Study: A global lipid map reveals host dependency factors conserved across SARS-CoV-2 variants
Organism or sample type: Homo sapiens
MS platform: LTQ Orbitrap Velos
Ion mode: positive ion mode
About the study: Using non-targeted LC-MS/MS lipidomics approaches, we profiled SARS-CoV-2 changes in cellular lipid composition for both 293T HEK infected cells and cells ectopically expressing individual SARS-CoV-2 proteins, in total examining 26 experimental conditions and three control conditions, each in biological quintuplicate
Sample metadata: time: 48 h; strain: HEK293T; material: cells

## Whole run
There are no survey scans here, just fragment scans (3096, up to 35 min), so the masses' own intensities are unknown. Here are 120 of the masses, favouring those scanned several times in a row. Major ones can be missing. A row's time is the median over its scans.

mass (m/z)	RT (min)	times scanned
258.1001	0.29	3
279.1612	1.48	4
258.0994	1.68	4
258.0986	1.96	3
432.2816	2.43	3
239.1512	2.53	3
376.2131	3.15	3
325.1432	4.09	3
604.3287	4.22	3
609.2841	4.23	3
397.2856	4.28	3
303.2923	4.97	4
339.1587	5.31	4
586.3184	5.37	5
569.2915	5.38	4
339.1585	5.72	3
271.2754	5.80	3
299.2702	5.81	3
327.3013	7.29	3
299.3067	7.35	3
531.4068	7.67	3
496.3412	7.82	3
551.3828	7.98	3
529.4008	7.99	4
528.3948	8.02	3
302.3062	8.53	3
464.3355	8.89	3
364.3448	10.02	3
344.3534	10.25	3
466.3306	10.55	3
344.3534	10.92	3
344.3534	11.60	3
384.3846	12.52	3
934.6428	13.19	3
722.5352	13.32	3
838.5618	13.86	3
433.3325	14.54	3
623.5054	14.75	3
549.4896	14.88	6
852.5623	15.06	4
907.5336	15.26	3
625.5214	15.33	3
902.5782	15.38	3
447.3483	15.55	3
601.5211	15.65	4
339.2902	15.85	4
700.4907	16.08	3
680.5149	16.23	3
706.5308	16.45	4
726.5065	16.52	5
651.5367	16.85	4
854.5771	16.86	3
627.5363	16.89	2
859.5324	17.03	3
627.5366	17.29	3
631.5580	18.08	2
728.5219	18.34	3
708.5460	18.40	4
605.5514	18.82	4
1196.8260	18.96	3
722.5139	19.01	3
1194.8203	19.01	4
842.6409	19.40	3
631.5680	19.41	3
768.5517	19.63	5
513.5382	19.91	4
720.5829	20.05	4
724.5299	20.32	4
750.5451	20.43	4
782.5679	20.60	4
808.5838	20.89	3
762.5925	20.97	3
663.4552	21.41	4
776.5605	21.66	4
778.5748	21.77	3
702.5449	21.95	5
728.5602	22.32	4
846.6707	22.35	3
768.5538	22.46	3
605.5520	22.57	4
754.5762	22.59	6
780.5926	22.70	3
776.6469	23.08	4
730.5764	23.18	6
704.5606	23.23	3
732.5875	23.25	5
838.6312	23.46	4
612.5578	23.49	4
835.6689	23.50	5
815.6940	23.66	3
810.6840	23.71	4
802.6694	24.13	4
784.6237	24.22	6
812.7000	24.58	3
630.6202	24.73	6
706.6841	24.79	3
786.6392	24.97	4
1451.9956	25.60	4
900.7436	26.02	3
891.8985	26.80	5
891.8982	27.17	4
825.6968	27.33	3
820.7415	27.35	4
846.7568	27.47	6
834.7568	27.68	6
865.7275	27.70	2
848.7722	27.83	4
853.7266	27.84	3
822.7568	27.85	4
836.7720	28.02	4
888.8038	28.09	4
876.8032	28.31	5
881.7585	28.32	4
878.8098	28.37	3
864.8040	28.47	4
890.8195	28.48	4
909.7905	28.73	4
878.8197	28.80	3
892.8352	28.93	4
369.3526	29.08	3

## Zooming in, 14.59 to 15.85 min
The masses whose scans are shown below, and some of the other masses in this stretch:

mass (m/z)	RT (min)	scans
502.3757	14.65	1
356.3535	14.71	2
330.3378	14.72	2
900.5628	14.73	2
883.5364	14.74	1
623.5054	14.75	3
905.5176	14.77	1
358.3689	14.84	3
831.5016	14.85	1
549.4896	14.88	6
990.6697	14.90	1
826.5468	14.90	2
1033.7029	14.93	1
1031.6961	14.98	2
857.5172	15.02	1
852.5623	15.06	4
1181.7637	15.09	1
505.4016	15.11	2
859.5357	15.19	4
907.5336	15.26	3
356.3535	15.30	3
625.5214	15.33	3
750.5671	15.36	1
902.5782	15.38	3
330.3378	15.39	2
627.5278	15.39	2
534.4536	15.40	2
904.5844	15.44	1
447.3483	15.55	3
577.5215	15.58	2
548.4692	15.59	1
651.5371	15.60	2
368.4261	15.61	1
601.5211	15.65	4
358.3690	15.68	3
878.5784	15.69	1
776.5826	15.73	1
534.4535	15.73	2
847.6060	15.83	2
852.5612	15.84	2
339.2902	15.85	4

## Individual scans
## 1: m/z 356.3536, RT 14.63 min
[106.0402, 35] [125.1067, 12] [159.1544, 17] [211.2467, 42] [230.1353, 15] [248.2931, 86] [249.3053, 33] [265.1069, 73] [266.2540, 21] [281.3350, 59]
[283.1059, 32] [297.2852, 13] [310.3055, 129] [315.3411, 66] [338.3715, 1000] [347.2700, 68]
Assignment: Ion formula probably C22H46NO2+. Some main peaks are unassigned, so the spectrum may be mixed.

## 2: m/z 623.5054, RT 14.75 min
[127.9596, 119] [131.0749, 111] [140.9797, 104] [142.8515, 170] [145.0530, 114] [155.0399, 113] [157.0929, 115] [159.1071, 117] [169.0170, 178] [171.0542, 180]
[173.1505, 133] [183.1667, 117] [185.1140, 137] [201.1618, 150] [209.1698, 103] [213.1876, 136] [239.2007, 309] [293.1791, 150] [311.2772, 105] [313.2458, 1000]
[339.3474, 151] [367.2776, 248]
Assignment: Ion formula C41H67O4+; adduct and structure open. This scan alone may not settle the call. Some main peaks are unassigned, so the spectrum may be mixed.

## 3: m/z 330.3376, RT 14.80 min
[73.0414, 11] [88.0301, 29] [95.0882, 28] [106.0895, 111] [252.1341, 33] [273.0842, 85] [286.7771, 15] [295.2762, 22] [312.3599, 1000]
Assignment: Ion formula probably C20H44NO2+. Some main peaks are unassigned, so the spectrum may be mixed.

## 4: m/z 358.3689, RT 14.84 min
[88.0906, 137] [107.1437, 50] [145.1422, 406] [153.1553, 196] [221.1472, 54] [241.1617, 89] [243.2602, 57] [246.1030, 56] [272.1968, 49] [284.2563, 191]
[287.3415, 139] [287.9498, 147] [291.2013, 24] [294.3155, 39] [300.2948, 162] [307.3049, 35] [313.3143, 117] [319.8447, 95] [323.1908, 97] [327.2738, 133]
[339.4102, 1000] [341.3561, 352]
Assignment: Ion formula probably C22H48NO2+. Some main peaks are unassigned, so the spectrum may be mixed.

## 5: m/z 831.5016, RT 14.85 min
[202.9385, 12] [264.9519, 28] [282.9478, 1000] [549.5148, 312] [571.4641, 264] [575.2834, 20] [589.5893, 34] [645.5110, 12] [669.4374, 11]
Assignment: Likely formula C41H77O13P ([M+Na]+, ion C41H77NaO13P+). (p = 0.85). Likely class: Glycerophospholipids. This scan alone may not settle the call.
Peak assignments: 282.9478 = C4H5NaO11P+

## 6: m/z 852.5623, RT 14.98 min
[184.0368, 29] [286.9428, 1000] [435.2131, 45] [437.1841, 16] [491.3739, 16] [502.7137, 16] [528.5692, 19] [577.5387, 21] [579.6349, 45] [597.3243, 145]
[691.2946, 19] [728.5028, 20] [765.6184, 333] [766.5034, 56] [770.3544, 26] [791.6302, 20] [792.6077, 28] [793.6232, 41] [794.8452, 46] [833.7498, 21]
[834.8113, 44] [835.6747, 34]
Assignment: Ion formula probably C43H83NO13P+. Another ion of the same compound would help confirm this.

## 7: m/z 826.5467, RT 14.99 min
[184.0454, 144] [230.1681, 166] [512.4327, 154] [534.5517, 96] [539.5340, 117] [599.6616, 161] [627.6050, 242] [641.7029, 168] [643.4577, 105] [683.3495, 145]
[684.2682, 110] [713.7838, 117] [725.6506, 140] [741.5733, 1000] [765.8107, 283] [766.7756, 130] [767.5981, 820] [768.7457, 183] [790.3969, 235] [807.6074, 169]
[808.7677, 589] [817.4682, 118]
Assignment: Appears at about the same time as scan 5, and the two masses fit one molecule, C41H77O13P, as [M+Na]+ there and [M+NH4]+ here. So this ion is probably C41H81NO13P+.

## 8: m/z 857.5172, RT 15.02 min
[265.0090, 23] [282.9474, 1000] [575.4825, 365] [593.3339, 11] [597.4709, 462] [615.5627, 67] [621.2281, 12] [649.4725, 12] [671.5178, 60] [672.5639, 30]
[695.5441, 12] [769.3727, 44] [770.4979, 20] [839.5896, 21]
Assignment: Likely formula C43H79O13P ([M+Na]+, ion C43H79NaO13P+). This scan alone may not settle the call. (p = 0.71).
Peak assignments: 597.4709 = C33H66NaO7+ | 282.9474 = C4H5NaO11P+

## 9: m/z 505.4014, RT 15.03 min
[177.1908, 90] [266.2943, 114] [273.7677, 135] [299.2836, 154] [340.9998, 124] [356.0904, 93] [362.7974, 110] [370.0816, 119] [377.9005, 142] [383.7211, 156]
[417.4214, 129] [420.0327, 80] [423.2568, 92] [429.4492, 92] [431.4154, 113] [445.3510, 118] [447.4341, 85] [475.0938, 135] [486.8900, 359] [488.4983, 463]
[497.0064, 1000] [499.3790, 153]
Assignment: Ion formula probably C30H53N2O4+. This scan alone may not settle the call. Some main peaks are unassigned, so the spectrum may be mixed.

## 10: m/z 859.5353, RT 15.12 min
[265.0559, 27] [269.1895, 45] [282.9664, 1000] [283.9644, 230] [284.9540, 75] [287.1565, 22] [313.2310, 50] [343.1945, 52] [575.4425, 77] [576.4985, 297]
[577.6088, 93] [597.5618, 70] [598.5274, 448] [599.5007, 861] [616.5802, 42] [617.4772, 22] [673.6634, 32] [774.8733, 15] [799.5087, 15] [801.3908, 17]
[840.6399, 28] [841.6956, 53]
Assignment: Ion formula probably C45H80O13P+.

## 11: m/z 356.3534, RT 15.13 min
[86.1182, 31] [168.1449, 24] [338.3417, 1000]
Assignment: Likely formula C22H45NO2 ([M+H]+, ion C22H46NO2+). (p = 0.71).
Peak assignments: 338.3417 = C22H44NO+

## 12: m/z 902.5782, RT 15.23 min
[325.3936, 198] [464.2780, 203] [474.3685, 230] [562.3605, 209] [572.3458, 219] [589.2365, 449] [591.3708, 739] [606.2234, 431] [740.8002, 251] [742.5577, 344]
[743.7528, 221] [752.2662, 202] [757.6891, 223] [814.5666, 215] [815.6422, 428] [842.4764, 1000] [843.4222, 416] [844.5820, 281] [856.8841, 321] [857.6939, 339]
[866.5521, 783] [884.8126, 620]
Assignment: Ion formula probably C47H85NO13P+. This scan alone may not settle the call.

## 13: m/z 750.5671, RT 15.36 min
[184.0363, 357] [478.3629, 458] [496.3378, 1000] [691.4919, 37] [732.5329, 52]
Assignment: Ion formula probably C40H81NO9P+. This scan alone may not settle the call.

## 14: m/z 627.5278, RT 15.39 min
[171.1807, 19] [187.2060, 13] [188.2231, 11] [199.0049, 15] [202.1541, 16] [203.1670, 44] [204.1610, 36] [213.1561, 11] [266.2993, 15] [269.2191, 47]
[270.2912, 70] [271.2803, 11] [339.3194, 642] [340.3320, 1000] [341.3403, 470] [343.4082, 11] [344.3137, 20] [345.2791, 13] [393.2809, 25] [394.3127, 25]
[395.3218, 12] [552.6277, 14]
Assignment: Ion formula probably C41H69O4+. The selected precursor is its M+2 isotope peak.

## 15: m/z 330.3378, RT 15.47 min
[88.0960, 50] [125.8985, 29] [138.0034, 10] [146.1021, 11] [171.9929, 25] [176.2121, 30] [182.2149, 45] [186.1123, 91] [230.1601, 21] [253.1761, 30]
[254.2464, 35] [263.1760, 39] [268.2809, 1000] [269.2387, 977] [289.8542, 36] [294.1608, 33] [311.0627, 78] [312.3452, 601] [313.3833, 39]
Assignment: Ion formula C20H44NO2+; adduct and structure open. This scan alone may not settle the call. Some main peaks are unassigned, so the spectrum may be mixed.

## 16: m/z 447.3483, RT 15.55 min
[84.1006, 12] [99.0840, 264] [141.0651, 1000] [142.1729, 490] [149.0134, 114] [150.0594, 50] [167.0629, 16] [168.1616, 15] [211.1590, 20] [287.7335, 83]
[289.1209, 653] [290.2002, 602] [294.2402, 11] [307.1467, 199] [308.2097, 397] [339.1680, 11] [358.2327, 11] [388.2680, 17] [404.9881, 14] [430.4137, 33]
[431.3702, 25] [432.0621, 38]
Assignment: Ion formula probably C28H47O4+. This scan alone may not settle the call. Some main peaks are unassigned, so the spectrum may be mixed.

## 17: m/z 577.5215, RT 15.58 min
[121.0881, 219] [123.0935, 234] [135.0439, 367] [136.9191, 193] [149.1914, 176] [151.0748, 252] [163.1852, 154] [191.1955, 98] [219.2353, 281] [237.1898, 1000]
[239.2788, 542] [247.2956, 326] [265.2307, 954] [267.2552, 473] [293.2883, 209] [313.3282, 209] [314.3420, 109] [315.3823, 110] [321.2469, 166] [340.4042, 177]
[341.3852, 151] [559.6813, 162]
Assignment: Ion formula C37H69O4+; adduct and structure open. This scan alone may not settle the call. Some main peaks are unassigned, so the spectrum may be mixed.

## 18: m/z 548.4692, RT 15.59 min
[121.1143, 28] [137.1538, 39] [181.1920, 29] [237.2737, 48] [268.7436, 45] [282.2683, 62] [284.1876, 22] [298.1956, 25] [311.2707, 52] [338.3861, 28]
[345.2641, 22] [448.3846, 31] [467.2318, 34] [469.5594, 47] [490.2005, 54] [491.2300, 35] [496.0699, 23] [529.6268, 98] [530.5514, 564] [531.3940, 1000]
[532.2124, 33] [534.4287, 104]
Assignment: Ion formula probably C34H62NO4+. This scan alone may not settle the call. Some main peaks are unassigned, so the spectrum may be mixed.

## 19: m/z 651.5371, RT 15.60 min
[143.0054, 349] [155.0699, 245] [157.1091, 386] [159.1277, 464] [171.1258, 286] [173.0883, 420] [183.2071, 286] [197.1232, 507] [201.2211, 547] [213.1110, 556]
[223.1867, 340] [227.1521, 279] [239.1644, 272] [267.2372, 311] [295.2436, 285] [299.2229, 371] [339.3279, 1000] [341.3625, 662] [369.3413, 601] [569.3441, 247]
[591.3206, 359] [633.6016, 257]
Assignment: Ion formula probably C43H71O4+. This scan alone may not settle the call. Some main peaks are unassigned, so the spectrum may be mixed.

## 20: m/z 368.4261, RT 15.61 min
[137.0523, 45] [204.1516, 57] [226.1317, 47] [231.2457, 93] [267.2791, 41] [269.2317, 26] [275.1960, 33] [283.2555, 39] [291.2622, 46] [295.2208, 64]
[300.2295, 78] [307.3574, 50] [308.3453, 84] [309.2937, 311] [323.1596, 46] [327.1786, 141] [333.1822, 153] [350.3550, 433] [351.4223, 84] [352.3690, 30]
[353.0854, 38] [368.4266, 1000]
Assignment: Ion formula probably C25H54N+. Some main peaks are unassigned, so the spectrum may be mixed.

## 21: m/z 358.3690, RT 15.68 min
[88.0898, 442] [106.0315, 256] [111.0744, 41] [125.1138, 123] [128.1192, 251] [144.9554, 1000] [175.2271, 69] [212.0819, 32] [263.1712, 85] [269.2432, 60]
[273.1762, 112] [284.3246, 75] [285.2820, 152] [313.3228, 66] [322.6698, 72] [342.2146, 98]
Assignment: Ion formula probably C22H48NO2+. Some main peaks are unassigned, so the spectrum may be mixed.

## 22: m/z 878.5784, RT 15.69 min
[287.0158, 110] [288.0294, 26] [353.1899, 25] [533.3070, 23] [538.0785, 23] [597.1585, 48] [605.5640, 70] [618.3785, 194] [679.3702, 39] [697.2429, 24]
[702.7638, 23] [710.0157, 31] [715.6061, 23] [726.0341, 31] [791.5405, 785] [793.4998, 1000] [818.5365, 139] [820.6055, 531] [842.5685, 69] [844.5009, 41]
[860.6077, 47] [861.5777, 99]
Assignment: Ion formula probably C45H85NO13P+. This scan alone may not settle the call.

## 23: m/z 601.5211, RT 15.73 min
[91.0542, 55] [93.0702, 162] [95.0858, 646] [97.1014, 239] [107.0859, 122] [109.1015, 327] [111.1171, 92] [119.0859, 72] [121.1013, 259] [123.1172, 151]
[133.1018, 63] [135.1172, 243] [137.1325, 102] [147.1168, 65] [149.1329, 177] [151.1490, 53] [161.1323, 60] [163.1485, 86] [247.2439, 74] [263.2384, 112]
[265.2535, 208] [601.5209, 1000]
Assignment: Likely formula C39H70O5 ([M+H-H2O]+, ion C39H69O4+). (p = 0.83).
Peak assignments: 601.5209 = C39H69O4+ precursor | 265.2535 = C18H33O+ | 263.2384 = C18H31O+ | 163.1485 = C12H19+ | 161.1323 = C12H17+ | 151.1490 = C11H19+ | 149.1329 = C11H17+ | 147.1168 = C11H15+ | 137.1325 = C10H17+ | 135.1172 = C10H15+ | 133.1018 = C10H13+ | 123.1172 = C9H15+ | 121.1013 = C9H13+ | 119.0859 = C9H11+ | 111.1171 = C8H15+ | 109.1015 = C8H13+ | 107.0859 = C8H11+ | 97.1014 = C7H13+ | 95.0858 = C7H11+ | 93.0702 = C7H9+ | 91.0542 = C7H7+

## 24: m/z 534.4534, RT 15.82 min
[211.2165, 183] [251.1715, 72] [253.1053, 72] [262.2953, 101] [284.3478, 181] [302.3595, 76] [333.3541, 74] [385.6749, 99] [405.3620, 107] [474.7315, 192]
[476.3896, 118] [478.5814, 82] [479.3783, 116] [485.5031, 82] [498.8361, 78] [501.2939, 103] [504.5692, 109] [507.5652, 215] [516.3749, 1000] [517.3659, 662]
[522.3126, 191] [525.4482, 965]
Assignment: Ion formula C33H60NO4+; adduct and structure open. This scan alone may not settle the call. Some main peaks are unassigned, so the spectrum may be mixed.

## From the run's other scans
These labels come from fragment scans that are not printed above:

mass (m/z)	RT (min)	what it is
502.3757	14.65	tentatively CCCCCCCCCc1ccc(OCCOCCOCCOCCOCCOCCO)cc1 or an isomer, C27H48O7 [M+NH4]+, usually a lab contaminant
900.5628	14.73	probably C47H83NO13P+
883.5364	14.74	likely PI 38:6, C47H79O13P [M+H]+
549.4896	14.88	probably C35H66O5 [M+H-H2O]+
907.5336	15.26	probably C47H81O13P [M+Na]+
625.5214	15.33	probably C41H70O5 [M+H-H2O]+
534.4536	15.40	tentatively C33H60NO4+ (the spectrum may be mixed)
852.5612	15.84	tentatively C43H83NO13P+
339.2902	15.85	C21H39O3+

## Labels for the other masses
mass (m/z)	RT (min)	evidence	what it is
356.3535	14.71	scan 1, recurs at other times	tentatively C22H46NO2+ (the spectrum may be mixed) (perhaps background, or a peak's tail)
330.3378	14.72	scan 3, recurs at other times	tentatively C20H44NO2+ (the spectrum may be mixed) (perhaps background, or a peak's tail)
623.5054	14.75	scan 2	probably C41H67O4+ (the spectrum may be mixed)
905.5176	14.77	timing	probably [M+Na]+ of the molecule that gives 883.5364 (likely PI 38:6)
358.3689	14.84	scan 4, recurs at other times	tentatively C22H48NO2+ (the spectrum may be mixed) (perhaps background, or a peak's tail)
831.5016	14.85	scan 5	probably C41H77O13P [M+Na]+
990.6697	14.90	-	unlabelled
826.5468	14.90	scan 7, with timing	probably [M+NH4]+ of the molecule that gives 831.5016 (C41H77O13P)
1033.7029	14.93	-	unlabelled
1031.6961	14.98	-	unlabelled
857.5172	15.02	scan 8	probably C43H79O13P [M+Na]+
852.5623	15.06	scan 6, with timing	probably [M+NH4]+ of the molecule that gives 857.5172 (C43H79O13P)
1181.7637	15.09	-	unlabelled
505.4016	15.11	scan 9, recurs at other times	tentatively C30H53N2O4+ (the spectrum may be mixed) (perhaps background, or a peak's tail)
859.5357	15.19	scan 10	tentatively C45H80O13P+
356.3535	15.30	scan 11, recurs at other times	probably C22H45NO2 [M+H]+ (perhaps background, or a peak's tail)
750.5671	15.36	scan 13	tentatively C40H81NO9P+
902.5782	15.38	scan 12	tentatively C47H85NO13P+
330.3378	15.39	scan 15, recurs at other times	probably C20H44NO2+ (the spectrum may be mixed) (perhaps background, or a peak's tail)
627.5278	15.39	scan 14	perhaps an isotope peak of C41H69O4+
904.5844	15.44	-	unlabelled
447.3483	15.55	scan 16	tentatively C28H47O4+ (the spectrum may be mixed)
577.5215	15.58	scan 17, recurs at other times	probably C37H69O4+ (the spectrum may be mixed) (perhaps background, or a peak's tail)
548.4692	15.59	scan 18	tentatively C34H62NO4+ (the spectrum may be mixed)
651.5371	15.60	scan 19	tentatively C43H71O4+ (the spectrum may be mixed)
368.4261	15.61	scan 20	tentatively C25H54N+ (the spectrum may be mixed)
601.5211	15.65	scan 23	probably C39H70O5 [M+H-H2O]+
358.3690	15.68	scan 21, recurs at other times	tentatively C22H48NO2+ (the spectrum may be mixed) (perhaps background, or a peak's tail)
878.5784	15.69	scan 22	tentatively C45H85NO13P+
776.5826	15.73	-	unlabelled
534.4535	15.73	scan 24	probably C33H60NO4+ (the spectrum may be mixed)
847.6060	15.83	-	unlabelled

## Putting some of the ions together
- At 14.74 min, 2 masses probably come from one molecule, likely PI 38:6 (C47H79O13P): 883.5364 [M+H]+ and 905.5176 [M+Na]+.
- At 14.85 min, 2 masses probably come from one molecule, C41H77O13P: 831.5016 [M+Na]+ and 826.5468 [M+NH4]+.
- At 15.02 min, 2 masses probably come from one molecule, C43H79O13P: 857.5172 [M+Na]+ and 852.5623 [M+NH4]+.